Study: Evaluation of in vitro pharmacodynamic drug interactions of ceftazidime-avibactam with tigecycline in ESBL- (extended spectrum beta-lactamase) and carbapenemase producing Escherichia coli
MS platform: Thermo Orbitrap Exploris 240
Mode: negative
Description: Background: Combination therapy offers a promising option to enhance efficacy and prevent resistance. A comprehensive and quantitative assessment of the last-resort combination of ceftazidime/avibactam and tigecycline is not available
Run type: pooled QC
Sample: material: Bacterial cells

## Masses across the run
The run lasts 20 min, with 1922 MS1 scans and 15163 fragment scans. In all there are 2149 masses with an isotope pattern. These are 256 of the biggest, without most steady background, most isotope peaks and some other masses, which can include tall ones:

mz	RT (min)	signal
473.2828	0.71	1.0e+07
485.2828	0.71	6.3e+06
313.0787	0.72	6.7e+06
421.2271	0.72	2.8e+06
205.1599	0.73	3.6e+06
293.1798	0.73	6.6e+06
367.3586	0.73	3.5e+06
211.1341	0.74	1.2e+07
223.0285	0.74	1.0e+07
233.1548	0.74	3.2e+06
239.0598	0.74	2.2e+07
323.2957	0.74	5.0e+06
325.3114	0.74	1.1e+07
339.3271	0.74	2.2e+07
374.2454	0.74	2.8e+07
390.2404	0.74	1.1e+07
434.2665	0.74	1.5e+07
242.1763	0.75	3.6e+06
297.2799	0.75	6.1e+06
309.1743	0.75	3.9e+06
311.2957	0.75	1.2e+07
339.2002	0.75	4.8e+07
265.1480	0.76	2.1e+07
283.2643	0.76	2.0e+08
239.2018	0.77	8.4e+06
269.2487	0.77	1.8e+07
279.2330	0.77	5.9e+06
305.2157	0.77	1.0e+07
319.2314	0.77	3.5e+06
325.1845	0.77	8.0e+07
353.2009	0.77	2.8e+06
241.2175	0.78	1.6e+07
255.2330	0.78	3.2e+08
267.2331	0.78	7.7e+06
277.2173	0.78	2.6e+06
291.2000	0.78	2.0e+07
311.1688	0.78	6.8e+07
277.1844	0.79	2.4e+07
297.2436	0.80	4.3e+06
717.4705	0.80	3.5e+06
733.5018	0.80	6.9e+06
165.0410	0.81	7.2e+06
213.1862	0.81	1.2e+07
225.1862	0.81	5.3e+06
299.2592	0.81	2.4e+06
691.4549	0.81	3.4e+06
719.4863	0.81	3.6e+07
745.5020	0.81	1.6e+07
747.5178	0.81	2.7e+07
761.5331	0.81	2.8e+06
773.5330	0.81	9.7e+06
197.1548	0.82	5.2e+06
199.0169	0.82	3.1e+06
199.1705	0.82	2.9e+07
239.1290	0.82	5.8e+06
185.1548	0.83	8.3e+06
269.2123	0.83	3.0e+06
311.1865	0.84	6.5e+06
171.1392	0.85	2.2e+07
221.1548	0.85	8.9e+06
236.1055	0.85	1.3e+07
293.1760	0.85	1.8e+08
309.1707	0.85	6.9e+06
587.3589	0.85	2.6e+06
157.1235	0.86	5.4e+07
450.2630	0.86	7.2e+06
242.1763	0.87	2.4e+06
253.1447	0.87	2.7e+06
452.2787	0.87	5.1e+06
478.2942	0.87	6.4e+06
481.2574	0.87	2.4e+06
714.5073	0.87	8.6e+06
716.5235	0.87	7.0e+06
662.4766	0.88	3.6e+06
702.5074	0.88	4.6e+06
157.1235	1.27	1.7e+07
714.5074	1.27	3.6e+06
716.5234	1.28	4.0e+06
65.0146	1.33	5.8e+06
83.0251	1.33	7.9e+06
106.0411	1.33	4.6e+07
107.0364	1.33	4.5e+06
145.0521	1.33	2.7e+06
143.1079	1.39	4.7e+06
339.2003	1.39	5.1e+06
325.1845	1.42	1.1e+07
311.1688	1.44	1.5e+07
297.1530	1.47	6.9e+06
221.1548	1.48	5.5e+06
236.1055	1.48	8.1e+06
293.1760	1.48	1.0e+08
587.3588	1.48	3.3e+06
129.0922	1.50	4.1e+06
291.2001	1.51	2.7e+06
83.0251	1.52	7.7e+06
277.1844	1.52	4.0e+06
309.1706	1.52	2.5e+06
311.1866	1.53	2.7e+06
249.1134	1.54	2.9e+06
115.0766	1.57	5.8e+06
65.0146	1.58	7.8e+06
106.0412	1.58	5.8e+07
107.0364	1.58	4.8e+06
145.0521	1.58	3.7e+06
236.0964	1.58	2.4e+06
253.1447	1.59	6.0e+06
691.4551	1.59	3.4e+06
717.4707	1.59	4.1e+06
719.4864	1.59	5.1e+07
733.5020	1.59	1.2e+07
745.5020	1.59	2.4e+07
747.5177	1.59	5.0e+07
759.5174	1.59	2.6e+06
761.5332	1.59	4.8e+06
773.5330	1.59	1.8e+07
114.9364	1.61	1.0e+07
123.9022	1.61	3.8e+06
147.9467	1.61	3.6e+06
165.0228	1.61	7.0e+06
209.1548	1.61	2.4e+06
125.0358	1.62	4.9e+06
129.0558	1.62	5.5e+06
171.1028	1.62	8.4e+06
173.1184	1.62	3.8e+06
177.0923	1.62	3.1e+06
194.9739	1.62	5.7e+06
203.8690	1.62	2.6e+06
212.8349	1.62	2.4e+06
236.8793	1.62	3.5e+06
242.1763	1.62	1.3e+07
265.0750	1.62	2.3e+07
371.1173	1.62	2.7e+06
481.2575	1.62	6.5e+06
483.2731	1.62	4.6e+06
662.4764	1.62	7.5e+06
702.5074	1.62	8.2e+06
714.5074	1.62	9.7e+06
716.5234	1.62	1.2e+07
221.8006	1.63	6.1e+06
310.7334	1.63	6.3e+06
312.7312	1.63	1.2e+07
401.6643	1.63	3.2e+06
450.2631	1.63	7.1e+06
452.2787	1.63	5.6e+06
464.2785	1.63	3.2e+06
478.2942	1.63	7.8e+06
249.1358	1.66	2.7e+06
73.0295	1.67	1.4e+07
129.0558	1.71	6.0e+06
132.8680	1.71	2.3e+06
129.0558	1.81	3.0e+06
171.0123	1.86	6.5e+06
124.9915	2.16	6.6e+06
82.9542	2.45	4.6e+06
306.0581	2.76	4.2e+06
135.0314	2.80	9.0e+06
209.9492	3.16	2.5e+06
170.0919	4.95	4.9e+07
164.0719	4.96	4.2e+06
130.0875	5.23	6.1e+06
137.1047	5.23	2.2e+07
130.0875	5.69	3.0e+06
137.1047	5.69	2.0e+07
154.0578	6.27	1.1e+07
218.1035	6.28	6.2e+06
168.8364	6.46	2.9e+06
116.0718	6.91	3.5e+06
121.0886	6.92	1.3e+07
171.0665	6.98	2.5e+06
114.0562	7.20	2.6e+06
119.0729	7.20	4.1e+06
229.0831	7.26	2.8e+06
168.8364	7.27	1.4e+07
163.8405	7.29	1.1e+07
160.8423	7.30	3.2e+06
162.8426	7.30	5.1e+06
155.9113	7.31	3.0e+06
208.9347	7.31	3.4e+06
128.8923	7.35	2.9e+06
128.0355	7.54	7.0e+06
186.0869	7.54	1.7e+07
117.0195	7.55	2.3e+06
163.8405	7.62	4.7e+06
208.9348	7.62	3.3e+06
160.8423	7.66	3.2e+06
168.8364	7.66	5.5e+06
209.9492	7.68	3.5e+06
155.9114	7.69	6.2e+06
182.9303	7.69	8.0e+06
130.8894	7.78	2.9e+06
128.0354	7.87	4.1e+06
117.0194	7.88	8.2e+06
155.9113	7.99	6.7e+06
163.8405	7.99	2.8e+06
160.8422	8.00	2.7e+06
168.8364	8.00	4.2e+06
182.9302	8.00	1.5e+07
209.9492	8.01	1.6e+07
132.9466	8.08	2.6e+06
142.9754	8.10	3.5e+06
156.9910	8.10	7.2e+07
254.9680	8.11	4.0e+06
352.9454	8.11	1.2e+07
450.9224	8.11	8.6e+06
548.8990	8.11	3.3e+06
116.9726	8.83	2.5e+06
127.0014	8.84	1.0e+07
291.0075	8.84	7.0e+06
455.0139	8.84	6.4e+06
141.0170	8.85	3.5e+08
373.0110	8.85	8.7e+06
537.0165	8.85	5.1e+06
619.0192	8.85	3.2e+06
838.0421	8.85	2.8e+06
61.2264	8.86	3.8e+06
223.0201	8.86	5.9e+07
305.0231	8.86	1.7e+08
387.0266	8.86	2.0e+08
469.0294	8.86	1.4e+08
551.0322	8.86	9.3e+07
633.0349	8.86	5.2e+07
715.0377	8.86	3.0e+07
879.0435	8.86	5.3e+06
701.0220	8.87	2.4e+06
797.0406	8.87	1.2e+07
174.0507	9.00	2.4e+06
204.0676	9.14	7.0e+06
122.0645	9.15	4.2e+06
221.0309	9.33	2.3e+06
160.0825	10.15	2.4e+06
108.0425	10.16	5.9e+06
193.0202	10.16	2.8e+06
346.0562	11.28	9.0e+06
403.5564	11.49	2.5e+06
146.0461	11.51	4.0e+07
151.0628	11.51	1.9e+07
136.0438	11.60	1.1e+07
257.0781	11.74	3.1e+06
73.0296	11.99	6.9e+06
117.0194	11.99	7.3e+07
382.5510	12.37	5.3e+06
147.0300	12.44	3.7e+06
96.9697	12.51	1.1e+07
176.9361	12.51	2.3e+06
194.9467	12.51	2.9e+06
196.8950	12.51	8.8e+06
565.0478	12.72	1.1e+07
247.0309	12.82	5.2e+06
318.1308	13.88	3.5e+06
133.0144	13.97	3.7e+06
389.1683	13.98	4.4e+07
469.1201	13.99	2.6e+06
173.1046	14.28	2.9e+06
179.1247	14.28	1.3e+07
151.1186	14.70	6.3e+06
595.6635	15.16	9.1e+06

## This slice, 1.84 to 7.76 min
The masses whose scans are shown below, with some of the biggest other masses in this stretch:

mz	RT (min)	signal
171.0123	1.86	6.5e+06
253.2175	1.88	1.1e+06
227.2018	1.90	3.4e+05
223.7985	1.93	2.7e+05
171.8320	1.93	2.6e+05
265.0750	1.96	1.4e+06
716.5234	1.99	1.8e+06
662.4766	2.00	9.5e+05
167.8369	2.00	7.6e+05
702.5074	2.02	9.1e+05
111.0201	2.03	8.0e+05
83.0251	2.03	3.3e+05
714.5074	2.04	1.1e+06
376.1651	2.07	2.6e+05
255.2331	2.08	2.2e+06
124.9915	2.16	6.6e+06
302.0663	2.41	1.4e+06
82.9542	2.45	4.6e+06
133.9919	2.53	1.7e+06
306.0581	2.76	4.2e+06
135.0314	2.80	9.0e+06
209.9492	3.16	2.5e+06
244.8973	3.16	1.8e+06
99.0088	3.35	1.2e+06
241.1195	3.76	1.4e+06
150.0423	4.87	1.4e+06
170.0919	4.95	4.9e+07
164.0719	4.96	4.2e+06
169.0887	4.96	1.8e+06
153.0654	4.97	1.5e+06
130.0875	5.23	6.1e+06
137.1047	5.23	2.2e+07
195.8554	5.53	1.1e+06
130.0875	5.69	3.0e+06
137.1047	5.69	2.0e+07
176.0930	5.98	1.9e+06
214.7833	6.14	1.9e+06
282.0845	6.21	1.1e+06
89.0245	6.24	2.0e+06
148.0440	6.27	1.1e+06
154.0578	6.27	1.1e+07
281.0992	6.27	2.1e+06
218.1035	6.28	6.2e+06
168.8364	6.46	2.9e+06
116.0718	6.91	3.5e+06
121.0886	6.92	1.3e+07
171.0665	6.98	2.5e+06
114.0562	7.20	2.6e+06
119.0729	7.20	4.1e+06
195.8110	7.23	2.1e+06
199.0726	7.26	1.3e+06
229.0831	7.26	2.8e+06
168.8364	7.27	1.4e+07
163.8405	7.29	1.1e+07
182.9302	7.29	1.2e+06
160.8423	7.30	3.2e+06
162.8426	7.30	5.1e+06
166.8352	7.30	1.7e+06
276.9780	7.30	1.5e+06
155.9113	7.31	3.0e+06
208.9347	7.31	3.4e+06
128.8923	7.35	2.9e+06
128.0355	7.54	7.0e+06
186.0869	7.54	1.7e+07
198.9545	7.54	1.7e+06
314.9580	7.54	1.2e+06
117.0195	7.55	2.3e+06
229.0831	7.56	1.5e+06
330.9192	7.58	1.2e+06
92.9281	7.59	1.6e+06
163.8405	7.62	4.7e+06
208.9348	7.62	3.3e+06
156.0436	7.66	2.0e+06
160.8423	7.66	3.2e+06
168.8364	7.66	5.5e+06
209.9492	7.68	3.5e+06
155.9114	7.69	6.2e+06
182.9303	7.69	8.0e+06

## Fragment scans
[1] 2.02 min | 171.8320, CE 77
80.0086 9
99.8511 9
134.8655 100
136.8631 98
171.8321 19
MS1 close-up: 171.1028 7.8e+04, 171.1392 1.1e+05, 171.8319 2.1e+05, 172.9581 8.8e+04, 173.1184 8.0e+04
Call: Likely inorganic or metal-containing ion. (p = 0.65)

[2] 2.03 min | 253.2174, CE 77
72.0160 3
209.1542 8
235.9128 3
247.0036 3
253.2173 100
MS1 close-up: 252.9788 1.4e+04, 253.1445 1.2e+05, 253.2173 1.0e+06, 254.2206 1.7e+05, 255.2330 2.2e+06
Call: Ion formula C16H29O2-; adduct and structure open. May be an in-source fragment.

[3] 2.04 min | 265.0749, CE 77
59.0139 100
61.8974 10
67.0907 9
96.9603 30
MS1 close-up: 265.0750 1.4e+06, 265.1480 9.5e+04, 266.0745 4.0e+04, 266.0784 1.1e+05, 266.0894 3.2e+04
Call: Ion formula probably C10H17O6S-. (p = 0.79).
Peak assignments:
  m/z 96.9603 HO4S-
  m/z 59.0139 C2H3O2-

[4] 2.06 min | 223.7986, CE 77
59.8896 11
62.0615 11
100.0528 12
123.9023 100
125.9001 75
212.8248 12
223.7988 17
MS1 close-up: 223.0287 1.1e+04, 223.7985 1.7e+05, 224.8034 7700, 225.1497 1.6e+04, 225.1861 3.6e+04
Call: Likely inorganic or metal-containing ion. (p = 0.65)

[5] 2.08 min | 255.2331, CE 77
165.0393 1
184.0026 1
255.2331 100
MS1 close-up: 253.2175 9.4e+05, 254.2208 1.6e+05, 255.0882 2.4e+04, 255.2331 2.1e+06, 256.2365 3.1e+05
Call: Ion formula C16H31O2-; adduct and structure open. A better scan would help confirm this.

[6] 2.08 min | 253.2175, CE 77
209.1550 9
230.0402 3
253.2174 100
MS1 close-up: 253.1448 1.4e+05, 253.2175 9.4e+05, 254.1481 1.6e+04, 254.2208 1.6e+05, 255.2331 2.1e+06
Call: Likely formula C16H30O2 ([M-H]-, ion C16H29O2-). A better scan would help confirm this. (p = 0.74).
Peak assignments:
  m/z 253.2174 C16H29O2- (precursor)
  m/z 209.1550 C13H21O2-

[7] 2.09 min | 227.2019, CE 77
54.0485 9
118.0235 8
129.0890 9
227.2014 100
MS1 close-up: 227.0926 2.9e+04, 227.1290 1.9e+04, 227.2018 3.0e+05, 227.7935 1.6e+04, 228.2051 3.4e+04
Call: Ion formula C14H27O2-; adduct and structure open. May be an in-source fragment.

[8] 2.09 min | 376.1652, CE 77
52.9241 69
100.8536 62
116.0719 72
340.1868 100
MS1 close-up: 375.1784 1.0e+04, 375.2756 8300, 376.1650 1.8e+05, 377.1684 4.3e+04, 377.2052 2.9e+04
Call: Ion formula C16H27ClN3O5-; adduct and structure open. This ion alone may not settle the call.

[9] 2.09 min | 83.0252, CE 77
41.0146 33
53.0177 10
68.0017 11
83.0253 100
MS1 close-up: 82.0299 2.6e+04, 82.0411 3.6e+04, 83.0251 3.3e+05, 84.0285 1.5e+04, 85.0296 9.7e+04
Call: Likely formula C3H4N2O ([M-H]-, ion C3H3N2O-). (p = 0.86).
Peak assignments:
  m/z 83.0253 C3H3N2O- (precursor)
  m/z 68.0017 C2N2O-•
Structure candidates for C3H4N2O [M-H]-, most likely first:
  2-hydroxyethanimidoyl cyanide, N#CC(=N)CO (28%)
  1,3-Dihydroimidazol-2-one, O=c1[nH]cc[nH]1 (8%)
  5H-1,3-oxazol-2-imine, N=C1N=CCO1 (3%)
  something else (61%)

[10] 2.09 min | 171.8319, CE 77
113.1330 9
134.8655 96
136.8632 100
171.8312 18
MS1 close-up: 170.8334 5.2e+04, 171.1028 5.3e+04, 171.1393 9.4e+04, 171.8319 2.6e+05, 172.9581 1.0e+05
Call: Likely inorganic or metal-containing ion. A better scan would help confirm this. (p = 0.78)

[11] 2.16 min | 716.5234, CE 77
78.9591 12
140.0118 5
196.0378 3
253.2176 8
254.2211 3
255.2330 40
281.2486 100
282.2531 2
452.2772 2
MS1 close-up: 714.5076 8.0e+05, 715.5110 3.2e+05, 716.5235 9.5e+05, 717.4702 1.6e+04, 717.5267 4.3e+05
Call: [M-H]- of PE 16:0_18:1, C39H76NO8P (rule-based lipid annotation). Double-bond positions are not determined.
Peak assignments:
  m/z 281.2486 C18H33O2-
  m/z 255.2330 C16H31O2-
  m/z 253.2176 C16H29O2-
  m/z 140.0118 C2H7NO4P-
  m/z 78.9591 O3P-

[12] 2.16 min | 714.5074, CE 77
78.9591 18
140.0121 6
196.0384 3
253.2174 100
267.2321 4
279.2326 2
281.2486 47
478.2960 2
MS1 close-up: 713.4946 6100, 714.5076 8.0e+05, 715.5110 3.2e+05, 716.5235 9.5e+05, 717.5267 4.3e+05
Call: Level 3: PE 16:1_18:1 | C39H74NO8P | [M-H]-.
Peak assignments:
  m/z 281.2486 C18H33O2-
  m/z 253.2174 C16H29O2-
  m/z 140.0121 C2H7NO4P-
  m/z 78.9591 O3P-

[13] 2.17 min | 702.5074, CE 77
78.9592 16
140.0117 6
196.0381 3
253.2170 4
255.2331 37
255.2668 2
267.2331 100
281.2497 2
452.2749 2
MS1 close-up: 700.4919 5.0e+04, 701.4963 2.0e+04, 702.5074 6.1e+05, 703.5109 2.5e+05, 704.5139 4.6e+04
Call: [M-H]- of PE 16:0_17:1, C38H74NO8P (rule-based lipid annotation).
Peak assignments:
  m/z 267.2331 C17H31O2-
  m/z 255.2331 C16H31O2-
  m/z 140.0117 C2H7NO4P-
  m/z 78.9592 O3P-

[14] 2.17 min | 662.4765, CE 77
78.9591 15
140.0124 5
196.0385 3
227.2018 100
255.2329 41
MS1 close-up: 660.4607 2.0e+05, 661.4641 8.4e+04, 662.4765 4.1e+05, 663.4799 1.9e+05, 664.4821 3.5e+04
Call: PE 14:0_16:0, C35H70NO8P, [M-H]-; phosphatidylethanolamine by its class-specific fragments.
Peak assignments:
  m/z 255.2329 C16H31O2-
  m/z 227.2018 C14H27O2-
  m/z 140.0124 C2H7NO4P-
  m/z 78.9591 O3P-

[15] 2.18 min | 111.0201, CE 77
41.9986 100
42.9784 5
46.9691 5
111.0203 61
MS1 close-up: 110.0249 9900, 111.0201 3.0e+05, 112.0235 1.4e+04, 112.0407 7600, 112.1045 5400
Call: Ion formula C4H3N2O2-; adduct and structure open. (p = 1.00).
Peak assignments:
  m/z 111.0203 C4H3N2O2- (precursor)
  m/z 41.9986 CNO-

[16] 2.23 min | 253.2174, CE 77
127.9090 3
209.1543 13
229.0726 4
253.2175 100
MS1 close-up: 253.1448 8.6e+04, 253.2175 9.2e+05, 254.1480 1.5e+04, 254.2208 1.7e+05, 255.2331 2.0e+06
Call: Ion formula C16H29O2-; adduct and structure open. May be an in-source fragment. (p = 1.00).
Peak assignments:
  m/z 253.2175 C16H29O2- (precursor)
  m/z 209.1543 C13H21O2-

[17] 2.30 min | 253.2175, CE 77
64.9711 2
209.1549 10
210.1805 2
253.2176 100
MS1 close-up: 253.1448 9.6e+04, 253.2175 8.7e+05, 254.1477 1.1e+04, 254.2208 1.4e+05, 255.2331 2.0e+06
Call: Ion formula C16H29O2-; adduct and structure open. May be an in-source fragment. (p = 1.00).
Peak assignments:
  m/z 253.2176 C16H29O2- (precursor)
  m/z 209.1549 C13H21O2-

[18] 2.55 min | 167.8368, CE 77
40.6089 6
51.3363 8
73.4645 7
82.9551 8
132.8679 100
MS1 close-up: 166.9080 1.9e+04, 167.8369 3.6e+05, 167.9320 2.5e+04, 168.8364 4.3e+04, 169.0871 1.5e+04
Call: Likely inorganic or metal-containing ion. A better scan would help confirm this. (p = 0.78)

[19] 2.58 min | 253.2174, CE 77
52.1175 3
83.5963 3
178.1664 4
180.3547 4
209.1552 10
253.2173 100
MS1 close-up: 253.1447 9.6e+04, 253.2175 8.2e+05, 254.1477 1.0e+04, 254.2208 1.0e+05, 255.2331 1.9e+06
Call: Ion formula C16H29O2-; adduct and structure open. A better scan would help confirm this.

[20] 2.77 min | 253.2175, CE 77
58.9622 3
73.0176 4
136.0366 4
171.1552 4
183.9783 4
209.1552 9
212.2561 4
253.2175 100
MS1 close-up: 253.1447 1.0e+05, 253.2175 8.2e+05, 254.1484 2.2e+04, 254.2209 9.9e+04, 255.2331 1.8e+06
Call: Ion formula C16H29O2-; adduct and structure open. May be an in-source fragment.

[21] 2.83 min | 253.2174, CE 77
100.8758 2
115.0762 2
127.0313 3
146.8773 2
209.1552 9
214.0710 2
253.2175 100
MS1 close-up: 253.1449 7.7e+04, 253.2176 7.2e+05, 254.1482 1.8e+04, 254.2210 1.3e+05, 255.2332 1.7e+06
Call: Ion formula C16H29O2-; adduct and structure open. May be an in-source fragment. (p = 1.00).
Peak assignments:
  m/z 253.2175 C16H29O2- (precursor)
  m/z 209.1552 C13H21O2-
  m/z 115.0762 C6H11O2-

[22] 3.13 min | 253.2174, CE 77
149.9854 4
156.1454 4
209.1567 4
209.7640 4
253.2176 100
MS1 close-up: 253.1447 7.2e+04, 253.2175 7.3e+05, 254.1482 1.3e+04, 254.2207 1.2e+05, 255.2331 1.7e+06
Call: Ion formula C16H29O2-; adduct and structure open. May be an in-source fragment.

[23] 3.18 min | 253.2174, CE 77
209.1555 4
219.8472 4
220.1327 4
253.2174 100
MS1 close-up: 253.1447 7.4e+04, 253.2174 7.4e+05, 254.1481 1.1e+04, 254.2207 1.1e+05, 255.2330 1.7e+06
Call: Ion formula C16H29O2-; adduct and structure open. May be an in-source fragment.

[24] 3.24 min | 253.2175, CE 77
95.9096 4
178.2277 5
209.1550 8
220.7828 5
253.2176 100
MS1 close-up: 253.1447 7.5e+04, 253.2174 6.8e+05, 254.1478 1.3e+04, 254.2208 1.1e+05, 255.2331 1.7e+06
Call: Ion formula C16H29O2-; adduct and structure open. May be an in-source fragment.

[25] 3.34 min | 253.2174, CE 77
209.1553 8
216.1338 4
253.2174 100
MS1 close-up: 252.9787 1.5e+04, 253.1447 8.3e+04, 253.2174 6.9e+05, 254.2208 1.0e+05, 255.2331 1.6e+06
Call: Ion formula C16H29O2-; adduct and structure open. A better scan would help confirm this. (p = 0.98).
Peak assignments:
  m/z 253.2174 C16H29O2- (precursor)
  m/z 209.1553 C13H21O2-

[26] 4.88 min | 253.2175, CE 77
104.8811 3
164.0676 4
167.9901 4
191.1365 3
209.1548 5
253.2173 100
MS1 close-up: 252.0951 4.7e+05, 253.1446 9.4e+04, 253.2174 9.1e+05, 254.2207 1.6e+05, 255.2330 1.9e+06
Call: Likely formula C16H30O2 ([M-H]-, ion C16H29O2-).

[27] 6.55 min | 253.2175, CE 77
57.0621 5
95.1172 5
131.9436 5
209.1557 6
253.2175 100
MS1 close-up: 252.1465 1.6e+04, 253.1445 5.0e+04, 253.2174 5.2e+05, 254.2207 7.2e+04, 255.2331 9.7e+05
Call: Likely formula C16H30O2 ([M-H]-, ion C16H29O2-).

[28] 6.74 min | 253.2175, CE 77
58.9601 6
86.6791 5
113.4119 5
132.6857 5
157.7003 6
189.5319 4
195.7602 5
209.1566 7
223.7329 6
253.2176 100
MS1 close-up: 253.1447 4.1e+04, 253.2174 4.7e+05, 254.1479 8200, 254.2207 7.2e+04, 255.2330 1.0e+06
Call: Ion formula C16H29O2-; adduct and structure open. A better scan would help confirm this.

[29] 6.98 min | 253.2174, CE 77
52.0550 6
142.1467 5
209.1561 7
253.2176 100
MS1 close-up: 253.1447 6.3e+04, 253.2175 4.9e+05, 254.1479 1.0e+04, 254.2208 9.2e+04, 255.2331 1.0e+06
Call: Likely formula C16H30O2 ([M-H]-, ion C16H29O2-).

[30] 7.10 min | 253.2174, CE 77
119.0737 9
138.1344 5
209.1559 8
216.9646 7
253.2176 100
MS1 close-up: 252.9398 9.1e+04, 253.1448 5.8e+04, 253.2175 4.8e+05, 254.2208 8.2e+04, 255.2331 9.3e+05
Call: Likely formula C16H30O2 ([M-H]-, ion C16H29O2-).

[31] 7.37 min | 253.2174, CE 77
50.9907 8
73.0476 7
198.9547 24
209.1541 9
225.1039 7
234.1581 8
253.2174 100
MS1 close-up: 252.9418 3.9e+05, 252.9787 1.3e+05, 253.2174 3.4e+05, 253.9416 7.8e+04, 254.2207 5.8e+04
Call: Ion formula C16H29O2-; adduct and structure open. The spectrum may be mixed.

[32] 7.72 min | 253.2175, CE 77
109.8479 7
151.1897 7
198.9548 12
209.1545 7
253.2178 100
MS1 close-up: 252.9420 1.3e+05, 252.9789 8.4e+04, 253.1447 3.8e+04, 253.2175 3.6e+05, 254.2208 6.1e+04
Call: Likely formula C16H30O2 ([M-H]-, ion C16H29O2-).

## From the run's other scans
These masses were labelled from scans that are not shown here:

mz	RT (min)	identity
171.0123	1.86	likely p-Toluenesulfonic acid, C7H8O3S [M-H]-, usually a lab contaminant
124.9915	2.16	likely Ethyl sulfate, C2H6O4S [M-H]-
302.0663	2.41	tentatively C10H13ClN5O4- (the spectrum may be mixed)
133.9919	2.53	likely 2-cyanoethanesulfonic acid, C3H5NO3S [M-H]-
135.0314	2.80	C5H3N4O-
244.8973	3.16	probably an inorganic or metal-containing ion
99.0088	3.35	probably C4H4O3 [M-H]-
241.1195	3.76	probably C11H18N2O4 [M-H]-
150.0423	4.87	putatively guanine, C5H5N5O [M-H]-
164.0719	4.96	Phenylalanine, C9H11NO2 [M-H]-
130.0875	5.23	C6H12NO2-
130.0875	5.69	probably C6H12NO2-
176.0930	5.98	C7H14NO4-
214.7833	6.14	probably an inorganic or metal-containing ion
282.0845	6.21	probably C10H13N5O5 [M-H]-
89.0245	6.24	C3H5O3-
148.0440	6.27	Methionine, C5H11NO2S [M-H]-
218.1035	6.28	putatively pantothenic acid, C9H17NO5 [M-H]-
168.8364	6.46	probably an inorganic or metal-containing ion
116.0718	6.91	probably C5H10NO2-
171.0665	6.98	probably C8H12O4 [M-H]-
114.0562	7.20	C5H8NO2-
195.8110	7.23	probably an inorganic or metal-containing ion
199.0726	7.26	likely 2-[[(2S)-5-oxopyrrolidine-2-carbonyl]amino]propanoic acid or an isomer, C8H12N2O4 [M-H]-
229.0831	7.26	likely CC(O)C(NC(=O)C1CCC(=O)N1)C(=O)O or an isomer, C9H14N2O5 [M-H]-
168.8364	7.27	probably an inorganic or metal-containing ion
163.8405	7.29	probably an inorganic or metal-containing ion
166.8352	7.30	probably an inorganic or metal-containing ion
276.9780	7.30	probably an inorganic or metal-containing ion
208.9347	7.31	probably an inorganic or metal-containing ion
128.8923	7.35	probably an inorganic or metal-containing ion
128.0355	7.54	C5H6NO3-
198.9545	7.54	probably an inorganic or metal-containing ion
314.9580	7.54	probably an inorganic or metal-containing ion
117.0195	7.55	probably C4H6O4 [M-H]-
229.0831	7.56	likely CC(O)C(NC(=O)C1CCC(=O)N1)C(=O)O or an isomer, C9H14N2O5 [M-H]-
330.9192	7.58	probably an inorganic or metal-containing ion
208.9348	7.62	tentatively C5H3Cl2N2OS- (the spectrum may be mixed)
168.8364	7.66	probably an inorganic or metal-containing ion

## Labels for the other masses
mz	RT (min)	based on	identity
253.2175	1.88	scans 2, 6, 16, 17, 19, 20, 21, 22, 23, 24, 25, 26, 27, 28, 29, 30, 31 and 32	probably C16H30O2 [M-H]-
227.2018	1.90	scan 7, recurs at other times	probably C14H27O2- (perhaps background, or a peak's tail)
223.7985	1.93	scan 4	probably an inorganic or metal-containing ion
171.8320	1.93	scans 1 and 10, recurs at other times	probably an inorganic or metal-containing ion (perhaps background, or a peak's tail)
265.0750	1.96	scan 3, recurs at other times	tentatively C10H17O6S- (perhaps background, or a peak's tail)
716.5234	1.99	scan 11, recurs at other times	PE 16:0_18:1, C39H76NO8P [M-H]- (perhaps background, or a peak's tail)
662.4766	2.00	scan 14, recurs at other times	PE 14:0_16:0, C35H70NO8P [M-H]- (perhaps background, or a peak's tail)
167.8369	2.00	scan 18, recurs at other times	probably an inorganic or metal-containing ion (perhaps background, or a peak's tail)
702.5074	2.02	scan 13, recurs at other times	PE 16:0_17:1, C38H74NO8P [M-H]- (perhaps background, or a peak's tail)
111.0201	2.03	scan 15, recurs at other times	C4H3N2O2- (perhaps background, or a peak's tail)
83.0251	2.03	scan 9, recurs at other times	probably C3H4N2O [M-H]- (perhaps background, or a peak's tail)
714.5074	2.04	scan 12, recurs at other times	PE 16:1_18:1, C39H74NO8P [M-H]- (perhaps background, or a peak's tail)
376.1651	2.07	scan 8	probably C16H27ClN3O5-
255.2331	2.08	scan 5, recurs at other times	probably C16H31O2- (perhaps background, or a peak's tail)
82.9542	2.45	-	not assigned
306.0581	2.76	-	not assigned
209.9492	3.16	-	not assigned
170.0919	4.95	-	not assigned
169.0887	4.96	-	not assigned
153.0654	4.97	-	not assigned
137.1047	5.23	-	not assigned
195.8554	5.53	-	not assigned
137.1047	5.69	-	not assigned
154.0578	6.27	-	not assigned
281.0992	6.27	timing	probably [M+NO3]- of the molecule that gives 218.1035 (putatively pantothenic acid)
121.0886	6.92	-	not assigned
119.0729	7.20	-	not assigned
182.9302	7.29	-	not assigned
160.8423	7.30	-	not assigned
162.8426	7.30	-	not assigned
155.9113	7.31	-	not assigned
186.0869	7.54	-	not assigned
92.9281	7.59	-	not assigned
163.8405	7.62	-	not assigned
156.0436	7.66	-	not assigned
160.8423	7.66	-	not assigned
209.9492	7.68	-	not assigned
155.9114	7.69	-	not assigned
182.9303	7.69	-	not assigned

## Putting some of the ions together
- At 6.28 min, 2 masses probably come from one molecule, putatively pantothenic acid (C9H17NO5): 218.1035 [M-H]- and 281.0992 [M+NO3]-.